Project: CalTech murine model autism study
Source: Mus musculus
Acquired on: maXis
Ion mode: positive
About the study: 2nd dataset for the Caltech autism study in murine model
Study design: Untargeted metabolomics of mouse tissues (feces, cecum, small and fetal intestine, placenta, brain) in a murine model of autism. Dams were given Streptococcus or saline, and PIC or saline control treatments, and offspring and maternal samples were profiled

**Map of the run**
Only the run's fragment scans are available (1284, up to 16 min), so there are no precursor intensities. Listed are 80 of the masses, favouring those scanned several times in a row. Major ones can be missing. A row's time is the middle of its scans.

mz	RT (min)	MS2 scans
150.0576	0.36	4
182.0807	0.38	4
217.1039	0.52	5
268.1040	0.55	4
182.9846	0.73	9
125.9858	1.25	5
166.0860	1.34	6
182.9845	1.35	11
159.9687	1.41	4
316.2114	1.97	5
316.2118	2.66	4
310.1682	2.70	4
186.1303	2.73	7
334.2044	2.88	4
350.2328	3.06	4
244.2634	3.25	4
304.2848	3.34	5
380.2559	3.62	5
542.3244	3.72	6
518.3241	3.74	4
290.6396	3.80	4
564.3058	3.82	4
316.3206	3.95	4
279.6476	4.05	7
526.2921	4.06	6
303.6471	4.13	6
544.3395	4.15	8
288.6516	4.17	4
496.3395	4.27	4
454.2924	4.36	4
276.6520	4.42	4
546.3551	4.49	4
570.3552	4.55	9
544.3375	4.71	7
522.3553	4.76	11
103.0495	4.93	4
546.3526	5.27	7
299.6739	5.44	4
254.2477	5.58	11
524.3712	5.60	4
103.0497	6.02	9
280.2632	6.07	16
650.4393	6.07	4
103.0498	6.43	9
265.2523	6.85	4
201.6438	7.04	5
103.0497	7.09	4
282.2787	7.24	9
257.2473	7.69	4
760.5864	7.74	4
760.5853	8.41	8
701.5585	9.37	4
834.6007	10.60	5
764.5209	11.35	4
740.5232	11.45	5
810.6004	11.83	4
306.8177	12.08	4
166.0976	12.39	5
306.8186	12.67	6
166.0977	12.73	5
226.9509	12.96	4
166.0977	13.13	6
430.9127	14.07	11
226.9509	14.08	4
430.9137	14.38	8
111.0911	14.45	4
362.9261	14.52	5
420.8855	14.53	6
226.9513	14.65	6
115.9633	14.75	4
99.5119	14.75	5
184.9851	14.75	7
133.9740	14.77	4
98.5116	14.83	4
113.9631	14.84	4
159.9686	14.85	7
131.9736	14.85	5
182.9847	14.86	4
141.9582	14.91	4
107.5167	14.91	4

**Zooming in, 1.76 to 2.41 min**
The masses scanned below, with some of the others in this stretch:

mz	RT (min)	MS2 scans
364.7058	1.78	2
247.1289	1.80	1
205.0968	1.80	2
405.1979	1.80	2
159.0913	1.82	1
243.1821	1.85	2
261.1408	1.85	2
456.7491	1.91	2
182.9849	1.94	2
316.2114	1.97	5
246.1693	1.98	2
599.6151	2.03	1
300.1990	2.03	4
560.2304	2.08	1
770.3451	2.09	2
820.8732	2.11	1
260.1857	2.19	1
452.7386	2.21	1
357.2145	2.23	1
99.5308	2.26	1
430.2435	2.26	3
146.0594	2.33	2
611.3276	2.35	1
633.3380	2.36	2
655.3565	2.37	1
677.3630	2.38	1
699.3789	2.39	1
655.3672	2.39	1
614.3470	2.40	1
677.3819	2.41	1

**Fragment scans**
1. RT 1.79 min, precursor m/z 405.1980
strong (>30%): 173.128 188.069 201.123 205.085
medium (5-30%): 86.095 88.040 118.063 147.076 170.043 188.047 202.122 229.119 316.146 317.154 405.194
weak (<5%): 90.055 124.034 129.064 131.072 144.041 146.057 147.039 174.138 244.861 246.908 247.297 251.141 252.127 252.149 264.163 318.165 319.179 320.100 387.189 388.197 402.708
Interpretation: Best ion formula, uncertain: C16H29N4O8+. A better scan would help confirm this.
Annotated peaks:
405.194: C16H29N4O8+ (precursor)
318.165: C13H24N3O6+ (C3H5NO2 lost)
205.085: C12H13O3+
202.122: C13H16NO+
201.123: C9H17N2O3+
188.069: C11H10NO2+
173.128: C8H17N2O2+
147.076: C5H11N2O3+
88.040: C3H6NO2+
86.095: C5H12N+

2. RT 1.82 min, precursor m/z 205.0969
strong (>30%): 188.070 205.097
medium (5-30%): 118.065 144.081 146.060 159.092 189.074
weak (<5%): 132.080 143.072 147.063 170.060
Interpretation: C11H12N2O2, seen as [M+H]+. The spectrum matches Tryptophan, c12ccccc1[nH]cc2CC(N)C(=O)O (MSI level 2). Could also be O=C(O)CNCc1c[nH]c2ccccc12. Class: Organoheterocyclic compounds / Indoles and derivatives.
Annotated peaks:
205.097: C11H13N2O2+ (precursor)
188.070: C11H10NO2+ (NH3 lost)
170.060: C11H8NO+ (H2O + NH3 lost)
146.060: C9H8NO+ (C2H5NO lost)
144.081: C10H10N+ (CH3NO2 lost)
132.080: C9H10N+ (C2H3NO2 lost)
118.065: C8H8N+ (C3H5NO2 lost)

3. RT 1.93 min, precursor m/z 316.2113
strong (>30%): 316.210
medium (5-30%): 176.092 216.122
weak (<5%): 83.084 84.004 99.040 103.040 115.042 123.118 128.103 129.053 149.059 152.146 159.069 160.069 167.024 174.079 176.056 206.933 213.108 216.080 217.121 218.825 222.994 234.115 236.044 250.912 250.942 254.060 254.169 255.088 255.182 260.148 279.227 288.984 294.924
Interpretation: C16H30NO5+; most likely C16H29NO5 as [M+H]+. No structure assigned. Likely class: Fatty Acyls.
Annotated peaks:
316.210: C16H30NO5+ (precursor)
260.148: C12H22NO5+ (C4H8 lost)
217.121: C14H17O2+
216.122: C10H18NO4+
176.092: C7H14NO4+
149.059: C9H9O2+
129.053: C6H9O3+
83.084: C6H11+
Candidates for C16H29NO5 [M+H]+, with the chance of each:
COC(=O)CCC(=O)OCCN1C(C)(C)CC(O)CC1(C)C 0.43
C=C(CC(=O)OC)OOCCN1C(C)(C)CC(O)CC1(C)C 0.16
something else 0.41

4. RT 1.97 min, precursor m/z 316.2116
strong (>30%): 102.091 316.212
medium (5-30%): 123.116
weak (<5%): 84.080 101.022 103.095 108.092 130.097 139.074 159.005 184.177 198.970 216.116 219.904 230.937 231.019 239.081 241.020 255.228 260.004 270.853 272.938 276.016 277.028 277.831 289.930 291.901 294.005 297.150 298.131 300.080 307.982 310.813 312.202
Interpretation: Best ion formula, uncertain: C16H30NO5+. A better scan would help confirm this.
Annotated peaks:
316.212: C16H30NO5+ (precursor)
123.116: C9H15+
102.091: C5H12NO+
101.022: C4H5O3+
84.080: C5H10N+
Candidates for C16H29NO5 [M+H]+, with the chance of each:
COC(=O)CCC(=O)OCCN1C(C)(C)CC(O)CC1(C)C 0.15
C=C(CC(=O)OC)OOCCN1C(C)(C)CC(O)CC1(C)C 0.10
something else 0.75

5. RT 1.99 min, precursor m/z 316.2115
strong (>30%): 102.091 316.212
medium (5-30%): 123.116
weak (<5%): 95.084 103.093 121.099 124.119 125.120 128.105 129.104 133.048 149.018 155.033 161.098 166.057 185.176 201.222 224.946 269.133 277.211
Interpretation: C16H30NO5+; most likely C16H29NO5 as [M+H]+. No structure assigned.
Annotated peaks:
316.212: C16H30NO5+ (precursor)
133.048: C5H9O4+
123.116: C9H15+
102.091: C5H12NO+
Candidates for C16H29NO5 [M+H]+, with the chance of each:
COC(=O)CCC(=O)OCCN1C(C)(C)CC(O)CC1(C)C 0.11
CC1(C)CC(OC(=O)CCCC(=O)O)CC(C)(C)N1CCO (in silico) 0.03
COC(=O)CCC(=O)OC1CC(C)(C)N(CCO)C(C)(C)C1 (in silico) 0.03
something else 0.83

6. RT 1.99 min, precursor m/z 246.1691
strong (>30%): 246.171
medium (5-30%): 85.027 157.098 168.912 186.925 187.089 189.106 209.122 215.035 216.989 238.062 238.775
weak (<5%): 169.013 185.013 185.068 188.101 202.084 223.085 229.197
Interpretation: The ion is C12H24NO4+. A better scan would help confirm this.

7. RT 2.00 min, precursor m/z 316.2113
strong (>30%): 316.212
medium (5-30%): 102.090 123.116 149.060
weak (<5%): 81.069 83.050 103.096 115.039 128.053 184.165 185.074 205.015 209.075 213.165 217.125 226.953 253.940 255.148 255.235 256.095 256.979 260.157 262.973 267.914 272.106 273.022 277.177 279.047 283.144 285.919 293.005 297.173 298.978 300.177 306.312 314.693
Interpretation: Best ion formula, uncertain: C16H30NO5+. A better scan would help confirm this.
Annotated peaks:
316.212: C16H30NO5+ (precursor)
300.177: C15H26NO5+ (CH4 lost)
123.116: C9H15+
115.039: C5H7O3+
102.090: C5H12NO+
83.050: C5H7O+
81.069: C6H9+
Candidates for C16H29NO5 [M+H]+, with the chance of each:
COC(=O)CCC(=O)OCCN1C(C)(C)CC(O)CC1(C)C 0.13
C=C(CC(=O)OC)OOCCN1C(C)(C)CC(O)CC1(C)C 0.09
something else 0.78

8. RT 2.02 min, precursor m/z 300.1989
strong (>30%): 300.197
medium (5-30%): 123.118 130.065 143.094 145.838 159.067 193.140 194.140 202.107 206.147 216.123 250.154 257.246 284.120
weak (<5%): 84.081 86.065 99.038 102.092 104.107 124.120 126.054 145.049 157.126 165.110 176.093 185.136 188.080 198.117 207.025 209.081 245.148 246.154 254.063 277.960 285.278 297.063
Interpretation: Small ions: 104.107 C5H14NO+, 102.092 C5H12NO+, 84.081 C5H10N+.

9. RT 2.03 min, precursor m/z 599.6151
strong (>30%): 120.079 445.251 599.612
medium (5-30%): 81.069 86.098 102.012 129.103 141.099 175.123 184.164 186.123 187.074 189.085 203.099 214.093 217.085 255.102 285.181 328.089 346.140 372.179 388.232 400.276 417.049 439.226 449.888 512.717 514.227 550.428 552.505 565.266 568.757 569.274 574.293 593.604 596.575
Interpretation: Small ions: 129.103 C6H13N2O+, 81.069 C6H9+.

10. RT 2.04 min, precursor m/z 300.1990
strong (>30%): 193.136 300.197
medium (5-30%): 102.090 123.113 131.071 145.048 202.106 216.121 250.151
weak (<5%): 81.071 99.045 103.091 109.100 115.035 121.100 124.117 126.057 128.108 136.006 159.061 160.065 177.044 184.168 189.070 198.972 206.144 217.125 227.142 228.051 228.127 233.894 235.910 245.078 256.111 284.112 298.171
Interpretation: Small ions: 121.100 C9H13+, 109.100 C8H13+.

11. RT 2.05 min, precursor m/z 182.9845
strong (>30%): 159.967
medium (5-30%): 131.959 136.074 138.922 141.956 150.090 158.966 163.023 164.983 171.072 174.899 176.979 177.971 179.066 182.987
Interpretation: Reads as inorganic or metal-containing ion. A better scan would help confirm this.

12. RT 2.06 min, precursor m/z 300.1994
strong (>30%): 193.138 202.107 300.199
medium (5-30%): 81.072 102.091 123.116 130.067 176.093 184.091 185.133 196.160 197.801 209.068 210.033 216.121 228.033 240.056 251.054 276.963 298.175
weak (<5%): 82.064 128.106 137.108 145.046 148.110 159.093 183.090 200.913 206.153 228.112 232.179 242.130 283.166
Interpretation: Best ion formula, uncertain: C12H30NO7+. This spectrum alone may not be enough to confirm it.

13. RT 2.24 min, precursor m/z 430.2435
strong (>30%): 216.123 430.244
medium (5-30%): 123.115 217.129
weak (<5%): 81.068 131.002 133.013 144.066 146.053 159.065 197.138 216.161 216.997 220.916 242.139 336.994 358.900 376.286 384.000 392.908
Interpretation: [M+H]+ of C21H35NO8; best candidate, uncertain: COC(=O)CCC(=O)OCCN1C(C)(C)CC(OC(=O)CCC(=O)OC)CC1(C)C. Likely class: Carboxylic acids and derivatives.
Annotated peaks:
430.244: C21H36NO8+ (precursor)
216.123: C10H18NO4+
159.065: C7H11O4+
123.115: C9H15+
Candidates for C21H35NO8 [M+H]+, with the chance of each:
COC(=O)CCC(=O)OCCN1C(C)(C)CC(OC(=O)CCC(=O)OC)CC1(C)C 0.63
CC1(C)CC(OC(=O)CCCC(=O)O)CC(C)(C)N1CCOC(=O)CCCC(=O)O (in silico) 0.03
something else 0.34

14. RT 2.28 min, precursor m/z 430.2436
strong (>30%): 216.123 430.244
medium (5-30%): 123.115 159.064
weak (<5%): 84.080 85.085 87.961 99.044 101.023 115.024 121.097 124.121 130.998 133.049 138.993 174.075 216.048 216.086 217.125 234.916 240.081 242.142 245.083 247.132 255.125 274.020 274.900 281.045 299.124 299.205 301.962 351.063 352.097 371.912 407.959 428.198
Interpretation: [M+H]+ of C21H35NO8; best candidate, uncertain: COC(=O)CCC(=O)OCCN1C(C)(C)CC(OC(=O)CCC(=O)OC)CC1(C)C. A better scan would help confirm this.
Annotated peaks:
430.244: C21H36NO8+ (precursor)
216.123: C10H18NO4+
216.086: C9H14NO5+
216.048: C8H10NO6+
174.075: C7H12NO4+
159.064: C7H11O4+
133.049: C5H9O4+
130.998: C4H3O5+
101.023: C4H5O3+
99.044: C5H7O2+
84.080: C5H10N+
Candidates for C21H35NO8 [M+H]+, with the chance of each:
COC(=O)CCC(=O)OCCN1C(C)(C)CC(OC(=O)CCC(=O)OC)CC1(C)C 0.63
something else 0.37

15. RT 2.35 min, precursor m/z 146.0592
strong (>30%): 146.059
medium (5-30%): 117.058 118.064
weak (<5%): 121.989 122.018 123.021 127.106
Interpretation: The ion is C9H8NO+. A better scan would help confirm this.

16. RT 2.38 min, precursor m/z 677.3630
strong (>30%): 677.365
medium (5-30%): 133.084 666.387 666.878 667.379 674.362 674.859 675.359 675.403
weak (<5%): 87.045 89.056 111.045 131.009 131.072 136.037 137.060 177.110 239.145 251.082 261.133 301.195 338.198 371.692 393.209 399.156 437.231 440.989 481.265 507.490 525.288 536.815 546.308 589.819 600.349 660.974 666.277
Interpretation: Small ions: 137.060 C8H9O2+, 111.045 C6H7O2+.

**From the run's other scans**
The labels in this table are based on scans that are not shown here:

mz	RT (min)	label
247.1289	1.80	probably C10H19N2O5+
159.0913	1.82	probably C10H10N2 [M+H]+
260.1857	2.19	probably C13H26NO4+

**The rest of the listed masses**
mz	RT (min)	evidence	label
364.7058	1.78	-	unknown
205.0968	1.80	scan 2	putatively Tryptophan or an isomer, C11H12N2O2 [M+H]+
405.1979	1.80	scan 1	tentatively C16H29N4O8+
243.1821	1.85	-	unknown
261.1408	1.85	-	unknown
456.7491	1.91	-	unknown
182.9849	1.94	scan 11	probably an inorganic or metal-containing ion
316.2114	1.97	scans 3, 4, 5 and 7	probably C16H29NO5 [M+H]+
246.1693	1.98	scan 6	probably C12H24NO4+
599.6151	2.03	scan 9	unknown
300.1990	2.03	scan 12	tentatively C12H30NO7+
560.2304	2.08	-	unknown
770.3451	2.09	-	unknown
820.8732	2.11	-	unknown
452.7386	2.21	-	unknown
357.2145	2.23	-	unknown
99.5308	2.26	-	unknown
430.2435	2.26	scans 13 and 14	tentatively COC(=O)CCC(=O)OCCN1C(C)(C)CC(OC(=O)CCC(=O)OC)CC1(C)C, C21H35NO8 [M+H]+, usually a lab contaminant
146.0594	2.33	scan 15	probably C9H8NO+
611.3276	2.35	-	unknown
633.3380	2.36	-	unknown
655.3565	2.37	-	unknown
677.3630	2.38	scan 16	unknown
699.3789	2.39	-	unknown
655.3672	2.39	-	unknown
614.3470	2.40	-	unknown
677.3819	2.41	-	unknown